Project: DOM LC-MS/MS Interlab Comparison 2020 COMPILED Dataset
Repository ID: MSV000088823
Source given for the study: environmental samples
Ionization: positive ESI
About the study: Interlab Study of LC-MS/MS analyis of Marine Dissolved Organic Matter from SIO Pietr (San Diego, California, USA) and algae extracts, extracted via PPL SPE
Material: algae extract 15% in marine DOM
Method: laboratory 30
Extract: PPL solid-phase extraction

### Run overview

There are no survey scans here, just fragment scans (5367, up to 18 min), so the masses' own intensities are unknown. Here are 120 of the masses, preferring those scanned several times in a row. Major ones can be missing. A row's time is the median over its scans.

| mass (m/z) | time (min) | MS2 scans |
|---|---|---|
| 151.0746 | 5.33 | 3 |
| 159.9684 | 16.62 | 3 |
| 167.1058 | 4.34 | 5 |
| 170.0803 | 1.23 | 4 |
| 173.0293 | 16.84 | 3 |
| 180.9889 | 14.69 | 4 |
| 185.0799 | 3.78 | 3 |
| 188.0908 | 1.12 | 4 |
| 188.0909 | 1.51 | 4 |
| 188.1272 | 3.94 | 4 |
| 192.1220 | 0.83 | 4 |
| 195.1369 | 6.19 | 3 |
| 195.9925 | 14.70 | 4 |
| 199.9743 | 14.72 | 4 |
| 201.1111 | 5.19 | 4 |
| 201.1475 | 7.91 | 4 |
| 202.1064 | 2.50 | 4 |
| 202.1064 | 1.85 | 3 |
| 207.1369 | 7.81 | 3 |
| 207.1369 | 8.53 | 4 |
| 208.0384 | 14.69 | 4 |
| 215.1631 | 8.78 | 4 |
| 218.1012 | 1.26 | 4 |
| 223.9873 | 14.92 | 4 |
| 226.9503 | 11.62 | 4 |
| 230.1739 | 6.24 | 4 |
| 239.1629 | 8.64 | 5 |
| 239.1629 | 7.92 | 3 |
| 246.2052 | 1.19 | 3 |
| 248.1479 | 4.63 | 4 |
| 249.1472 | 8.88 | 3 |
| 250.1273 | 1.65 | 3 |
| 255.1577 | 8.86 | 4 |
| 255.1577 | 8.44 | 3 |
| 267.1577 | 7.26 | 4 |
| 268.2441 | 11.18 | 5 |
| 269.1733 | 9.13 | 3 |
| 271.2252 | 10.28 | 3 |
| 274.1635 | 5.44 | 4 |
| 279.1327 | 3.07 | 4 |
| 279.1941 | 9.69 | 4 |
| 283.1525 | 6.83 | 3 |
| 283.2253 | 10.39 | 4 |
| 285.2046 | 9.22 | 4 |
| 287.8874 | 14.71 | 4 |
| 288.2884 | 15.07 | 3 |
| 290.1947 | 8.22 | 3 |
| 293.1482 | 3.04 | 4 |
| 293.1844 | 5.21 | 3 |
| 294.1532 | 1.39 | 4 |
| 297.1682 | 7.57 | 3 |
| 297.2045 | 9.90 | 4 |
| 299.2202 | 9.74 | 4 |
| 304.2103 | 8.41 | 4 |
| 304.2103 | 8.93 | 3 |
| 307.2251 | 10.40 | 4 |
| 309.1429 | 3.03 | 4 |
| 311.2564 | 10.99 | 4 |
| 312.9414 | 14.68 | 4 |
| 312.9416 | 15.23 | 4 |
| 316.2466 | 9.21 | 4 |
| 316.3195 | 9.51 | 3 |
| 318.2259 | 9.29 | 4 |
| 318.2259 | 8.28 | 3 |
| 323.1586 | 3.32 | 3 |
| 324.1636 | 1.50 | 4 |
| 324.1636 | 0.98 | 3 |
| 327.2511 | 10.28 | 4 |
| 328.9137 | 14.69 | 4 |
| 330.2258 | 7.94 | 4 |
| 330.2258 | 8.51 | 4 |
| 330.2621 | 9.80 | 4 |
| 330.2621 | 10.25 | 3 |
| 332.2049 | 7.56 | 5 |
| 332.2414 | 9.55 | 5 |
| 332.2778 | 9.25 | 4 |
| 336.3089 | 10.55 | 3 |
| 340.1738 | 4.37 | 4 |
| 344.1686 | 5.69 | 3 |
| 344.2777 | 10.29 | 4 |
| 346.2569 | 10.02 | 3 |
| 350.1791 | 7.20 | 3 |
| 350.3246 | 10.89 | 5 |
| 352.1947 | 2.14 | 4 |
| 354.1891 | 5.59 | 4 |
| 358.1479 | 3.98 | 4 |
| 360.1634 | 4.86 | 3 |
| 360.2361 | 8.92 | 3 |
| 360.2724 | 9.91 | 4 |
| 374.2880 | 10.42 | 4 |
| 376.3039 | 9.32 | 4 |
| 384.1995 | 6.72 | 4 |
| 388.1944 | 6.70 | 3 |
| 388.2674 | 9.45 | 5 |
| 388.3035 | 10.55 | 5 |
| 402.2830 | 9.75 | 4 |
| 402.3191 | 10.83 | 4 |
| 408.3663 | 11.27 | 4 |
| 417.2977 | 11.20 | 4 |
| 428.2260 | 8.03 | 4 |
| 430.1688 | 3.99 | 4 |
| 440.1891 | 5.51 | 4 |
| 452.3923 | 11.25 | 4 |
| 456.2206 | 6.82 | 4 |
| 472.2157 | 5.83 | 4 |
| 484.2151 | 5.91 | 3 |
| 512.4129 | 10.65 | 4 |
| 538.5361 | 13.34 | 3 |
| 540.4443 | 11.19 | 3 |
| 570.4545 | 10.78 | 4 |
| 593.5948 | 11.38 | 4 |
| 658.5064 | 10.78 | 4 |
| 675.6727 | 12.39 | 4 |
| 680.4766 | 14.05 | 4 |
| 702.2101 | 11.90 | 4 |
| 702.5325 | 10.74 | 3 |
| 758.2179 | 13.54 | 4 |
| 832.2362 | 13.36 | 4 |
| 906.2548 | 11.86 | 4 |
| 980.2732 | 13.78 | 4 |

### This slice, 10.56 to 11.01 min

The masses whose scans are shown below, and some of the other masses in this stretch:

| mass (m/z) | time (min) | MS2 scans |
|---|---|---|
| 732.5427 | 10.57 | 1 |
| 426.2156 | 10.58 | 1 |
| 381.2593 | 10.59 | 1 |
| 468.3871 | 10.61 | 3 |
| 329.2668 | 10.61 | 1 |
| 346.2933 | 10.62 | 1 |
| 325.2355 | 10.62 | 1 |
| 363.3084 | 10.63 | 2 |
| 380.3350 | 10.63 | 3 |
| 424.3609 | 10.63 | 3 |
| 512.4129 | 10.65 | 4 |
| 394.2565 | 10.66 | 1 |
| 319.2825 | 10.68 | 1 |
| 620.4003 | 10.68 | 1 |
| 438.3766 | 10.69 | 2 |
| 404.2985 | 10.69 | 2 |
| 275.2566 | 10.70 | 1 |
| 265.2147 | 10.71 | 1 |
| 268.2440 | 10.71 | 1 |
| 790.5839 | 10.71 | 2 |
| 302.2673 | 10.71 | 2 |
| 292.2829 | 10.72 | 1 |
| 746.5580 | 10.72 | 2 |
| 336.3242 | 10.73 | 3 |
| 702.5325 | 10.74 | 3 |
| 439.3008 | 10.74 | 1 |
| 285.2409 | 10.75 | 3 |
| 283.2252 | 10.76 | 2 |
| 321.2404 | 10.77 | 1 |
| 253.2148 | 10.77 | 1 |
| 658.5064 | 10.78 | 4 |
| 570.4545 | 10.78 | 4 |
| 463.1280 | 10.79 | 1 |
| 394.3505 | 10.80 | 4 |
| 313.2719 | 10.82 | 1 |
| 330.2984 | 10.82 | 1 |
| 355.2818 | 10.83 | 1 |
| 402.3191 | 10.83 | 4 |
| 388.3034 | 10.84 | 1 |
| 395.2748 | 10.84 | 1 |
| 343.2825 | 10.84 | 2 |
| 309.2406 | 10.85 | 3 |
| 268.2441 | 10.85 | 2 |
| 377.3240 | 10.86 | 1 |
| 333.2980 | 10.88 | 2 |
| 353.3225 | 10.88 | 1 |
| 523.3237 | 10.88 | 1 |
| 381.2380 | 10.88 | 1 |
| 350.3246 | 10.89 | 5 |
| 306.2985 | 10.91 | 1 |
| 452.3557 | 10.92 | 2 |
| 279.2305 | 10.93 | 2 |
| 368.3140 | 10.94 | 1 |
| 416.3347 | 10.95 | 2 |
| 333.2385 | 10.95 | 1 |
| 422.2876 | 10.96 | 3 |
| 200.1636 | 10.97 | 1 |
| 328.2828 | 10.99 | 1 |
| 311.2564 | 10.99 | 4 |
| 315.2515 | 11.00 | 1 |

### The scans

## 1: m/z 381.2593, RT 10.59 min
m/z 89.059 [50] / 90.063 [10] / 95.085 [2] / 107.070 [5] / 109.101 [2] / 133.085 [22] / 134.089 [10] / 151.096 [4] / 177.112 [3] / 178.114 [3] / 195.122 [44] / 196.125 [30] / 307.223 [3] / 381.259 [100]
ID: Likely formula C20H38O5 ([M+Na]+, ion C20H38NaO5+).
Annotated peaks: 381.259: C20H38NaO5+ (precursor); 307.223: C17H32NaO3+ (C3H6O2 lost); 195.122: C8H19O5+; 151.096: C6H15O4+; 109.101: C8H13+; 107.070: C4H11O3+; 95.085: C7H11+

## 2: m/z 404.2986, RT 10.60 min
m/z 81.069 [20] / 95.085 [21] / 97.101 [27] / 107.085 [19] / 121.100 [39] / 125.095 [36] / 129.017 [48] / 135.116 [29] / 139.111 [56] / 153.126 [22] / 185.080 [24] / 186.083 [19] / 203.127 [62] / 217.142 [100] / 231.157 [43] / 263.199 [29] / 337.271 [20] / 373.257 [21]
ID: Likely formula C21H38O6 ([M+NH4]+, ion C21H42NO6+). Class: Fatty Acyls.
Annotated peaks: 373.257: C20H37O6+ (CH5N lost); 231.157: C12H23O4+; 217.142: C11H21O4+; 203.127: C10H19O4+; 185.080: C9H13O4+; 153.126: C10H17O+; 139.111: C9H15O+; 135.116: C10H15+; 129.017: C5H5O4+; 125.095: C8H13O+; 121.100: C9H13+; 107.085: C8H11+; 97.101: C7H13+; 95.085: C7H11+; 81.069: C6H9+

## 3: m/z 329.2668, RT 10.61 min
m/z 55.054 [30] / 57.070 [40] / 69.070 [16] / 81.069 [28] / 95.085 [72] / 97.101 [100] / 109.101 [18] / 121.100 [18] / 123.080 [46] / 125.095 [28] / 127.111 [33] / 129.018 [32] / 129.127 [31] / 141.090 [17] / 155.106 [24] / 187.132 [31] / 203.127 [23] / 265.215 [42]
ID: Likely formula C19H36O4 ([M+H]+, ion C19H37O4+).
Annotated peaks: 265.215: C17H29O2+; 203.127: C10H19O4+; 187.132: C10H19O3+; 155.106: C9H15O2+; 141.090: C8H13O2+; 129.127: C8H17O+; 127.111: C8H15O+; 125.095: C8H13O+; 123.080: C8H11O+; 121.100: C9H13+; 109.101: C8H13+; 97.101: C7H13+; 95.085: C7H11+; 81.069: C6H9+; 69.070: C5H9+; 57.070: C4H9+; 55.054: C4H7+

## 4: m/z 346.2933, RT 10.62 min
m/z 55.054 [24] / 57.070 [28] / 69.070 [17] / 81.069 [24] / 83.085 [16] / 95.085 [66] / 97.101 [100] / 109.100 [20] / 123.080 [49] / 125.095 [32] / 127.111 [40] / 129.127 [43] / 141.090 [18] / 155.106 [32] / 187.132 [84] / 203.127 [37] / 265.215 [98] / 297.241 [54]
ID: Comes out with scan 3, and together they fit one molecule, C19H36O4, as [M+H]+ there and [M+NH4]+ here. The ion is then C19H40NO4+.
Annotated peaks: 297.241: C18H33O3+; 265.215: C17H29O2+; 203.127: C10H19O4+; 187.132: C10H19O3+; 155.106: C9H15O2+; 141.090: C8H13O2+; 129.127: C8H17O+; 127.111: C8H15O+; 125.095: C8H13O+; 123.080: C8H11O+; 109.100: C8H13+; 97.101: C7H13+; 95.085: C7H11+; 83.085: C6H11+; 81.069: C6H9+; 69.070: C5H9+; 57.070: C4H9+; 55.054: C4H7+

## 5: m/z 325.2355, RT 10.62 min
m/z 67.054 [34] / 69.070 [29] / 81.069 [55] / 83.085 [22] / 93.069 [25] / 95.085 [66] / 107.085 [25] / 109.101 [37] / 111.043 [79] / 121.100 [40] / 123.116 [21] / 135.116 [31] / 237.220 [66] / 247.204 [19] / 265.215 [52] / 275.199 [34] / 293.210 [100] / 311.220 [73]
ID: The ion is C19H33O4+.
Annotated peaks: 311.220: C18H31O4+ (CH2 lost); 293.210: C18H29O3+ (CH4O lost); 275.199: C18H27O2+; 265.215: C17H29O2+ (C2H4O2 lost); 247.204: C17H27O+ (C2H6O3 lost); 237.220: C16H29O+ (C3H4O3 lost); 135.116: C10H15+; 123.116: C9H15+; 121.100: C9H13+; 111.043: C6H7O2+; 109.101: C8H13+; 107.085: C8H11+; 95.085: C7H11+; 93.069: C7H9+; 83.085: C6H11+; 81.069: C6H9+; 69.070: C5H9+; 67.054: C5H7+

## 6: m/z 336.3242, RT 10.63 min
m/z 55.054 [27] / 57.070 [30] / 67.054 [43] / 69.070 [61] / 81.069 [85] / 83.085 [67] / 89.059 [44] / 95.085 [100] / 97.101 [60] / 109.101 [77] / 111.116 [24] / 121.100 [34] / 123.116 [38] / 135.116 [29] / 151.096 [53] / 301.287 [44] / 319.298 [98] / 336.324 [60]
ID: Likely formula C22H41NO ([M+H]+, ion C22H42NO+).
Annotated peaks: 336.324: C22H42NO+ (precursor); 319.298: C22H39O+ (NH3 lost); 301.287: C22H37+ (H2O + NH3 lost); 135.116: C10H15+; 123.116: C9H15+; 121.100: C9H13+; 111.116: C8H15+; 109.101: C8H13+; 97.101: C7H13+; 95.085: C7H11+; 83.085: C6H11+; 81.069: C6H9+; 69.070: C5H9+; 67.054: C5H7+; 57.070: C4H9+; 55.054: C4H7+

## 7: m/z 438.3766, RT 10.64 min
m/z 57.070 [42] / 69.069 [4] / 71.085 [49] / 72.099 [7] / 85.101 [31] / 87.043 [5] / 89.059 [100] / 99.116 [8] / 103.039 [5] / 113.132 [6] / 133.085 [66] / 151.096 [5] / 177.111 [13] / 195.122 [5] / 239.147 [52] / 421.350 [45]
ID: Likely formula C23H48O6 ([M+NH4]+, ion C23H52NO6+). Class: Organooxygen compounds.
Annotated peaks: 421.350: C23H49O6+ (NH3 lost); 239.147: C10H23O6+; 195.122: C8H19O5+; 151.096: C6H15O4+; 113.132: C8H17+; 103.039: C4H7O3+; 99.116: C7H15+; 87.043: C4H7O2+; 85.101: C6H13+; 71.085: C5H11+; 69.069: C5H9+; 57.070: C4H9+

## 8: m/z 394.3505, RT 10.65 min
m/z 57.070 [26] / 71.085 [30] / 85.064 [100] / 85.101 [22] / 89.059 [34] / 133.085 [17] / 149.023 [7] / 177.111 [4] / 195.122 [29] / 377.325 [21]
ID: Likely formula C21H44O5 ([M+NH4]+, ion C21H48NO5+).
Annotated peaks: 377.325: C21H45O5+ (NH3 lost); 195.122: C8H19O5+; 85.101: C6H13+; 85.064: C5H9O+; 71.085: C5H11+; 57.070: C4H9+

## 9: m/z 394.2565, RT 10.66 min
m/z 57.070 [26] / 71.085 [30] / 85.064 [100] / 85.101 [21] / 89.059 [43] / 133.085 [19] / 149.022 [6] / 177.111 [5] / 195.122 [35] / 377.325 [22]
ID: Likely formula C22H32O5 ([M+NH4]+, ion C22H36NO5+). Class: Benzene and substituted derivatives.
Annotated peaks: 195.122: C8H19O5+; 149.022: C8H5O3+; 85.101: C6H13+; 85.064: C5H9O+; 71.085: C5H11+; 57.070: C4H9+
Possible structures for C22H32O5 [M+NH4]+ (probability): 1-O-nonyl 2-O-(oxolan-2-ylmethyl) benzene-1,2-dicarboxylate, CCCCCCCCCOC(=O)c1ccccc1C(=O)OCC1CCCO1: 31%; not listed: 69%

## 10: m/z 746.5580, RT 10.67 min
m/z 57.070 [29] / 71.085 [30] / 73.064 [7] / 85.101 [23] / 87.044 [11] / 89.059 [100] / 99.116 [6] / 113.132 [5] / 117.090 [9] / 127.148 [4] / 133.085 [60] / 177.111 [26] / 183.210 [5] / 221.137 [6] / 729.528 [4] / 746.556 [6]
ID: Likely formula C37H76O13 ([M+NH4]+, ion C37H80NO13+).
Annotated peaks: 746.556: C37H80NO13+ (precursor); 221.137: C10H21O5+; 183.210: C13H27+; 177.111: C8H17O4+; 133.085: C6H13O3+; 127.148: C9H19+; 117.090: C6H13O2+; 113.132: C8H17+; 99.116: C7H15+; 89.059: C4H9O2+; 87.044: C4H7O2+; 85.101: C6H13+; 73.064: C4H9O+; 71.085: C5H11+; 57.070: C4H9+

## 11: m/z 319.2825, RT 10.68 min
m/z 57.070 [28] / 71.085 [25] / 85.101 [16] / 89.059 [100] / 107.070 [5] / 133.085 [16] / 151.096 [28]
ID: Neutral formula C18H38O4 ([M+H]+); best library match Triethylene Glycol Monododecyl Ether, SMILES CCCCCCCCCCCCOCCOCCOCCO. Chain, branch and double-bond positions are not determined.
Annotated peaks: 151.096: C6H15O4+; 107.070: C4H11O3+; 85.101: C6H13+; 71.085: C5H11+; 57.070: C4H9+

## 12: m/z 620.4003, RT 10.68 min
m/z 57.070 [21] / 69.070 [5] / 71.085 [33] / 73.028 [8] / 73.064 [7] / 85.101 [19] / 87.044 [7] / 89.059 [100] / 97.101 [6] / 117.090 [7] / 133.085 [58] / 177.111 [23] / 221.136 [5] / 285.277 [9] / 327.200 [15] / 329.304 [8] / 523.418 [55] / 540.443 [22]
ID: [M+NH4]+ of C28H58O11S; probably CCCCCCCCCCCCCCOCCOCCOCCOCCOCCOCCOCCOS(=O)(=O)O or a near isomer.
Annotated peaks: 523.418: C28H59O8+ (H3NO3S lost); 329.304: C20H41O3+; 327.200: C14H31O8+; 285.277: C18H37O2+; 221.136: C10H21O5+; 177.111: C8H17O4+; 133.085: C6H13O3+; 117.090: C6H13O2+; 97.101: C7H13+; 89.059: C4H9O2+; 87.044: C4H7O2+; 85.101: C6H13+; 73.064: C4H9O+; 73.028: C3H5O2+; 71.085: C5H11+; 69.070: C5H9+; 57.070: C4H9+

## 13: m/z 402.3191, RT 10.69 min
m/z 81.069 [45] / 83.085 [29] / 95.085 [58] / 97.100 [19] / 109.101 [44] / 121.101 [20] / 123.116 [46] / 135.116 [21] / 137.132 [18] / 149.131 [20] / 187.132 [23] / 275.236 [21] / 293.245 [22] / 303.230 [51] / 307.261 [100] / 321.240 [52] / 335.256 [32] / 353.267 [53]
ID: The ion is C22H44NO5+.
Annotated peaks: 353.267: C21H37O4+; 335.256: C21H35O3+; 321.240: C20H33O3+; 307.261: C20H35O2+; 303.230: C20H31O2+; 293.245: C19H33O2+; 275.236: C19H31O+; 187.132: C10H19O3+; 149.131: C11H17+; 137.132: C10H17+; 135.116: C10H15+; 123.116: C9H15+; 121.101: C9H13+; 109.101: C8H13+; 97.100: C7H13+; 95.085: C7H11+; 83.085: C6H11+; 81.069: C6H9+

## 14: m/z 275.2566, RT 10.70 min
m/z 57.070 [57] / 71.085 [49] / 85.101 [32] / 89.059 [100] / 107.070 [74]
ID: The ion is C16H35O3+.
Annotated peaks: 107.070: C4H11O3+; 85.101: C6H13+; 71.085: C5H11+; 57.070: C4H9+

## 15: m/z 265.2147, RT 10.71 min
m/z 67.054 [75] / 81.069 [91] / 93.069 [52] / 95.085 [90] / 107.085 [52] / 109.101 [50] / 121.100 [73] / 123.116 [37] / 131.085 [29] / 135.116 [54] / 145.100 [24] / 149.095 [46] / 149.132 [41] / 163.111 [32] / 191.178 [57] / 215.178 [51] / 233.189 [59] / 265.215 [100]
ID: The ion is C17H29O2+.
Annotated peaks: 265.215: C17H29O2+ (precursor); 233.189: C16H25O+ (CH4O lost); 215.178: C16H23+; 191.178: C14H23+ (C3H6O2 lost); 163.111: C11H15O+; 149.132: C11H17+; 149.095: C10H13O+; 145.100: C11H13+; 135.116: C10H15+; 131.085: C10H11+; 123.116: C9H15+; 121.100: C9H13+; 109.101: C8H13+; 107.085: C8H11+; 95.085: C7H11+; 93.069: C7H9+; 81.069: C6H9+; 67.054: C5H7+

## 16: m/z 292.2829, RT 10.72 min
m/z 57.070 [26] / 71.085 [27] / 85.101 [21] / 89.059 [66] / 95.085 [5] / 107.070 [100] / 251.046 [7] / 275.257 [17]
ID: [M+NH4]+ of C16H34O3; probably 2-(2-dodecoxyethoxy)ethanol, CCCCCCCCCCCCOCCOCCO or a near isomer. Class: Organooxygen compounds.
Annotated peaks: 275.257: C16H35O3+ (NH3 lost); 107.070: C4H11O3+; 95.085: C7H11+; 85.101: C6H13+; 71.085: C5H11+; 57.070: C4H9+

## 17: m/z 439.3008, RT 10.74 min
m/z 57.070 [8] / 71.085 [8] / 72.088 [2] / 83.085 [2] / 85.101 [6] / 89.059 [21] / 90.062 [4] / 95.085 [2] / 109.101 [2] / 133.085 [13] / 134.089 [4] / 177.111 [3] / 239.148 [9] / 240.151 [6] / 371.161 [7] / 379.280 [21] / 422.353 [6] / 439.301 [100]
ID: Likely formula C23H44O6 ([M+Na]+, ion C23H44NaO6+).
Annotated peaks: 439.301: C23H44NaO6+ (precursor); 379.280: C21H40NaO4+ (C2H4O2 lost); 239.148: C10H23O6+; 109.101: C8H13+; 95.085: C7H11+; 85.101: C6H13+; 83.085: C6H11+; 71.085: C5H11+; 57.070: C4H9+

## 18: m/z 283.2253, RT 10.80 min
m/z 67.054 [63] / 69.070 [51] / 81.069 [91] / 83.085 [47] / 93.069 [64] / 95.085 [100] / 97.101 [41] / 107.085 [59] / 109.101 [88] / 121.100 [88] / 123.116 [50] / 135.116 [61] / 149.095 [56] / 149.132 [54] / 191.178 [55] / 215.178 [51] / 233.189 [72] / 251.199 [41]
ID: The ion is C17H31O3+.
Annotated peaks: 251.199: C16H27O2+ (CH4O lost); 233.189: C16H25O+; 215.178: C16H23+; 191.178: C14H23+ (C3H8O3 lost); 149.132: C11H17+; 149.095: C10H13O+; 135.116: C10H15+; 123.116: C9H15+; 121.100: C9H13+; 109.101: C8H13+; 107.085: C8H11+; 97.101: C7H13+; 95.085: C7H11+; 93.069: C7H9+; 83.085: C6H11+; 81.069: C6H9+; 69.070: C5H9+; 67.054: C5H7+

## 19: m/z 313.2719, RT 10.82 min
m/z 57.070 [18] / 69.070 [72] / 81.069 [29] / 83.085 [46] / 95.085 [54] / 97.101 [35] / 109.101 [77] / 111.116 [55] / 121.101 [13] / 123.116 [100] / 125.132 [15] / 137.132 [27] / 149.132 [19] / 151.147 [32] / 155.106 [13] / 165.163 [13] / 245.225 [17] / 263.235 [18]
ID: The ion is C19H37O3+.
Annotated peaks: 263.235: C18H31O+; 245.225: C18H29+; 165.163: C12H21+; 155.106: C9H15O2+; 151.147: C11H19+; 149.132: C11H17+; 137.132: C10H17+; 125.132: C9H17+; 123.116: C9H15+; 121.101: C9H13+; 111.116: C8H15+; 109.101: C8H13+; 97.101: C7H13+; 95.085: C7H11+; 83.085: C6H11+; 81.069: C6H9+; 69.070: C5H9+; 57.070: C4H9+

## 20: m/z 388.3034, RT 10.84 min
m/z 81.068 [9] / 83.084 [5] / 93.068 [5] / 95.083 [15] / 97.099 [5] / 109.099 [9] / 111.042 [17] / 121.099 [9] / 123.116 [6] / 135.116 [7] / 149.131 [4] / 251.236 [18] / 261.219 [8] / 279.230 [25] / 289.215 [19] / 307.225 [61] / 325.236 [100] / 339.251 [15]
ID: Likely formula C21H38O5 ([M+NH4]+, ion C21H42NO5+).
Annotated peaks: 339.251: C20H35O4+; 325.236: C19H33O4+; 307.225: C19H31O3+; 289.215: C19H29O2+; 279.230: C18H31O2+; 261.219: C18H29O+; 251.236: C17H31O+; 149.131: C11H17+; 135.116: C10H15+; 123.116: C9H15+

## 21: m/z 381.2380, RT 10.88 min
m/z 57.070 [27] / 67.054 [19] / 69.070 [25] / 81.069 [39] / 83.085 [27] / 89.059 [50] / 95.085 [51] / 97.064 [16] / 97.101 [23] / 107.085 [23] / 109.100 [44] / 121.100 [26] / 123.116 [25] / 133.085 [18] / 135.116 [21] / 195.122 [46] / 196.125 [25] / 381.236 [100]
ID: Likely formula C20H38O4 ([M+K]+, ion C20H38KO4+). This ion alone may not settle the call.
Annotated peaks: 381.236: C20H38KO4+ (precursor); 135.116: C10H15+; 123.116: C9H15+; 121.100: C9H13+; 109.100: C8H13+; 107.085: C8H11+; 97.101: C7H13+; 97.064: C6H9O+; 95.085: C7H11+; 83.085: C6H11+; 81.069: C6H9+; 69.070: C5H9+; 67.054: C5H7+; 57.070: C4H9+

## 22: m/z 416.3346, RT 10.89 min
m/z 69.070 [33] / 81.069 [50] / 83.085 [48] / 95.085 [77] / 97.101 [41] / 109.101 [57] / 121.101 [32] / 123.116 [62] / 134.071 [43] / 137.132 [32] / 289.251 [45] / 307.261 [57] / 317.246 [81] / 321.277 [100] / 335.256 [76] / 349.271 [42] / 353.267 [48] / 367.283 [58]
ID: Likely formula C23H42O5 ([M+NH4]+, ion C23H46NO5+).
Annotated peaks: 367.283: C22H39O4+; 353.267: C21H37O4+; 349.271: C22H37O3+; 335.256: C21H35O3+; 321.277: C21H37O2+; 317.246: C21H33O2+; 307.261: C20H35O2+; 289.251: C20H33O+; 137.132: C10H17+; 123.116: C9H15+; 121.101: C9H13+; 109.101: C8H13+; 97.101: C7H13+; 95.085: C7H11+; 83.085: C6H11+; 81.069: C6H9+; 69.070: C5H9+

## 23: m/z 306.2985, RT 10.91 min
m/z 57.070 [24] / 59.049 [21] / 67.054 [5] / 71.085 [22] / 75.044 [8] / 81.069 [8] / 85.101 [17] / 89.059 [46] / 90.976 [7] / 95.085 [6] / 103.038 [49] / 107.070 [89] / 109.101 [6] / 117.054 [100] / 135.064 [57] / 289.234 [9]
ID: Tentative composition C17H40NO3+.
Annotated peaks: 109.101: C8H13+; 107.070: C4H11O3+; 95.085: C7H11+; 85.101: C6H13+; 81.069: C6H9+; 75.044: C3H7O2+; 71.085: C5H11+; 67.054: C5H7+; 59.049: C3H7O+; 57.070: C4H9+

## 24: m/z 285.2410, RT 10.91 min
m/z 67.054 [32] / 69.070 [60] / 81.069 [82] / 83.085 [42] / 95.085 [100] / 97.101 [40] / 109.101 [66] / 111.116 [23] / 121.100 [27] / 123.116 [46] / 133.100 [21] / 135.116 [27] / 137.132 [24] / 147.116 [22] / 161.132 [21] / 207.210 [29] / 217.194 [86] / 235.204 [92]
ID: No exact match. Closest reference: Methyl 12-hydroxyoctadecanoate, CCCCCCC(O)CCCCCCCCCCC(=O)OC ([M+H]+ 315.2894), shifted by -30.0470 (-C2H6). That gives C17H32O3 ([M+H]+). The formula is firmer than the structure.
Annotated peaks: 235.204: C16H27O+; 217.194: C16H25+; 147.116: C11H15+; 137.132: C10H17+; 135.116: C10H15+; 133.100: C10H13+; 123.116: C9H15+; 121.100: C9H13+; 111.116: C8H15+; 109.101: C8H13+; 97.101: C7H13+; 95.085: C7H11+; 83.085: C6H11+; 81.069: C6H9+; 69.070: C5H9+; 67.054: C5H7+

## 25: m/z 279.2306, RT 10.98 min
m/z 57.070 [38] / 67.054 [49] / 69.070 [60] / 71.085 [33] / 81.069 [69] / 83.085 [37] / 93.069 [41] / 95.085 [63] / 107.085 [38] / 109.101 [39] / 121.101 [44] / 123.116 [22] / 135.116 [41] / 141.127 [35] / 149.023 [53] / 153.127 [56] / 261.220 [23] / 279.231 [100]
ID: The ion is C18H31O2+. Possibly formed in the source.
Annotated peaks: 279.231: C18H31O2+ (precursor); 261.220: C18H29O+ (H2O lost); 153.127: C10H17O+; 141.127: C9H17O+; 135.116: C10H15+; 123.116: C9H15+; 121.101: C9H13+; 109.101: C8H13+; 107.085: C8H11+; 95.085: C7H11+; 93.069: C7H9+; 83.085: C6H11+; 81.069: C6H9+; 71.085: C5H11+; 69.070: C5H9+; 67.054: C5H7+; 57.070: C4H9+

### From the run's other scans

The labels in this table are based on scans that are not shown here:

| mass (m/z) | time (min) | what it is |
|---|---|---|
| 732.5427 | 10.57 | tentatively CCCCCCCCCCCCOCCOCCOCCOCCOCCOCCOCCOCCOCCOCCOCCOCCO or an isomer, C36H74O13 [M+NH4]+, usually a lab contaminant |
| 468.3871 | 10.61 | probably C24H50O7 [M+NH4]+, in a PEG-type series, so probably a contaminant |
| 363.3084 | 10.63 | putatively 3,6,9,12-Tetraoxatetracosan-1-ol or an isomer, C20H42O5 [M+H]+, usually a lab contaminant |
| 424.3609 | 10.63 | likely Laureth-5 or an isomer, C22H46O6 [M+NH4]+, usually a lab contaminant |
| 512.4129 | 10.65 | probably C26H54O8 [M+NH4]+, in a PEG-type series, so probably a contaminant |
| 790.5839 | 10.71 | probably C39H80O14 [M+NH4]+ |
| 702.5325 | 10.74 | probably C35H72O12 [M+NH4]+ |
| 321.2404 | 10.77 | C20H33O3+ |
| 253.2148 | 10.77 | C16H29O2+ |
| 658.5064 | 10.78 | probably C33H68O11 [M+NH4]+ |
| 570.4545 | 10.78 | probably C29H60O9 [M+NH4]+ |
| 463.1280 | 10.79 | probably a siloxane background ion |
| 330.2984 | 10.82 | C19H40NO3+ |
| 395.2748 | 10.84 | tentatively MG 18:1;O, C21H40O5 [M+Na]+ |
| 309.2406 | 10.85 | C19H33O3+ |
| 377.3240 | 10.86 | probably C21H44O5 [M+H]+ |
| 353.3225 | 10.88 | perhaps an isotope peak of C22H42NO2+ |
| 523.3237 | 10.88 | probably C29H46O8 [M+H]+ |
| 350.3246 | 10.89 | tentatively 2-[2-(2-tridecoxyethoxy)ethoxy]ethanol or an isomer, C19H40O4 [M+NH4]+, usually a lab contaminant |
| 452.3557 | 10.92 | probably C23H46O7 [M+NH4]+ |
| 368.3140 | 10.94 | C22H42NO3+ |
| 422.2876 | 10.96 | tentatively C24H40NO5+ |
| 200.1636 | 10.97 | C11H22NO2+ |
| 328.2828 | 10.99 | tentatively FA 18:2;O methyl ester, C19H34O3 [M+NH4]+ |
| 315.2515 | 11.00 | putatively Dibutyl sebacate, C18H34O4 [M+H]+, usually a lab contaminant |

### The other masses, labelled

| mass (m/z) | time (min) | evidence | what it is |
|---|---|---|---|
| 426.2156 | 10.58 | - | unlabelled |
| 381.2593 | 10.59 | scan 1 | probably C20H38O5 [M+Na]+ |
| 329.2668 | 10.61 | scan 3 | probably C19H36O4 [M+H]+ |
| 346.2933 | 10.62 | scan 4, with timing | probably [M+NH4]+ of the molecule that gives 329.2668 (C19H36O4) |
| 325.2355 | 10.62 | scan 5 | C19H33O4+ |
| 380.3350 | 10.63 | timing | probably [M+NH4]+ of the molecule that gives 363.3084 (putatively 3,6,9,12-Tetraoxatetracosan-1-ol or an isomer), usually a lab contaminant |
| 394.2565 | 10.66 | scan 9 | probably C22H32O5 [M+NH4]+ |
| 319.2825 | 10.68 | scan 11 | putatively Triethylene Glycol Monododecyl Ether or an isomer, C18H38O4 [M+H]+, usually a lab contaminant |
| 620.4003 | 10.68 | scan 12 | likely CCCCCCCCCCCCCCOCCOCCOCCOCCOCCOCCOCCOS(=O)(=O)O or an isomer, C28H58O11S [M+NH4]+, usually a lab contaminant |
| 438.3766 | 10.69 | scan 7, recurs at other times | probably C23H48O6 [M+NH4]+ (perhaps background, or a peak's tail) |
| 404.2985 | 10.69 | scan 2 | probably C21H38O6 [M+NH4]+ |
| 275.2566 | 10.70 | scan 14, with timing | probably [M+H]+ of the molecule that gives 292.2829 (likely 2-(2-dodecoxyethoxy)ethanol or an isomer), usually a lab contaminant |
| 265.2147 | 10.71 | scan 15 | C17H29O2+ |
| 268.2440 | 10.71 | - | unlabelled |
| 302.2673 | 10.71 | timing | probably [M+NH4]+ of the molecule that gives 285.2409 (C17H32O3) |
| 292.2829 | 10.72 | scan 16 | likely 2-(2-dodecoxyethoxy)ethanol or an isomer, C16H34O3 [M+NH4]+, usually a lab contaminant |
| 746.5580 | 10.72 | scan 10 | probably C37H76O13 [M+NH4]+ |
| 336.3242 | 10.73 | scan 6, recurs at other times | probably C22H41NO [M+H]+ (perhaps background, or a peak's tail) |
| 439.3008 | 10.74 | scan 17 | probably C23H44O6 [M+Na]+ |
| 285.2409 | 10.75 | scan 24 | probably C17H32O3 [M+H]+ |
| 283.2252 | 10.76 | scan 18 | C17H31O3+ |
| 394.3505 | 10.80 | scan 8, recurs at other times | probably C21H44O5 [M+NH4]+ (perhaps background, or a peak's tail) |
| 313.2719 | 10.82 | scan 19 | C19H37O3+ |
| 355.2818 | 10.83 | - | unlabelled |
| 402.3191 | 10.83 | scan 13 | C22H44NO5+ |
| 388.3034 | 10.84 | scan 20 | probably C21H38O5 [M+NH4]+ |
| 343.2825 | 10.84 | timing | probably [M+H]+ of the molecule that gives 381.2380 (C20H38O4) |
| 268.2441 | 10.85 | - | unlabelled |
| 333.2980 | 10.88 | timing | probably [M+H]+ of the molecule that gives 350.3246 (tentatively 2-[2-(2-tridecoxyethoxy)ethoxy]ethanol or an isomer), usually a lab contaminant |
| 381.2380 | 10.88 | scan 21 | probably C20H38O4 [M+K]+ |
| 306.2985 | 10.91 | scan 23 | tentatively C17H40NO3+ |
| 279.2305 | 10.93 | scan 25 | C18H31O2+ |
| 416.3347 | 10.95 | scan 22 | probably C23H42O5 [M+NH4]+ |
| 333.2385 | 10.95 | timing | probably [M+Na]+ of the molecule that gives 328.2828 (tentatively FA 18:2;O methyl ester) |
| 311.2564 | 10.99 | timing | probably [M+H]+ of the molecule that gives 328.2828 (tentatively FA 18:2;O methyl ester) |

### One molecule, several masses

- At 10.61 min, 2 masses probably come from one molecule, C19H36O4: 329.2668 [M+H]+ and 346.2933 [M+NH4]+.
- At 10.63 min, 2 masses probably come from one molecule, putatively 3,6,9,12-Tetraoxatetracosan-1-ol or an isomer (C20H42O5), usually a lab contaminant: 363.3084 [M+H]+ and 380.3350 [M+NH4]+.
- At 10.72 min, 2 masses probably come from one molecule, likely 2-(2-dodecoxyethoxy)ethanol or an isomer (C16H34O3), usually a lab contaminant: 292.2829 [M+NH4]+ and 275.2566 [M+H]+.
- At 10.75 min, 2 masses probably come from one molecule, C17H32O3: 285.2409 [M+H]+ and 302.2673 [M+NH4]+.
- At 10.88 min, 2 masses probably come from one molecule, C20H38O4: 381.2380 [M+K]+ and 343.2825 [M+H]+.
- At 10.89 min, 2 masses probably come from one molecule, tentatively 2-[2-(2-tridecoxyethoxy)ethoxy]ethanol or an isomer (C19H40O4), usually a lab contaminant: 350.3246 [M+NH4]+ and 333.2980 [M+H]+.
- At 10.99 min, 3 masses probably come from one molecule, tentatively FA 18:2;O methyl ester (C19H34O3): 328.2828 [M+NH4]+, 311.2564 [M+H]+ and 333.2385 [M+Na]+.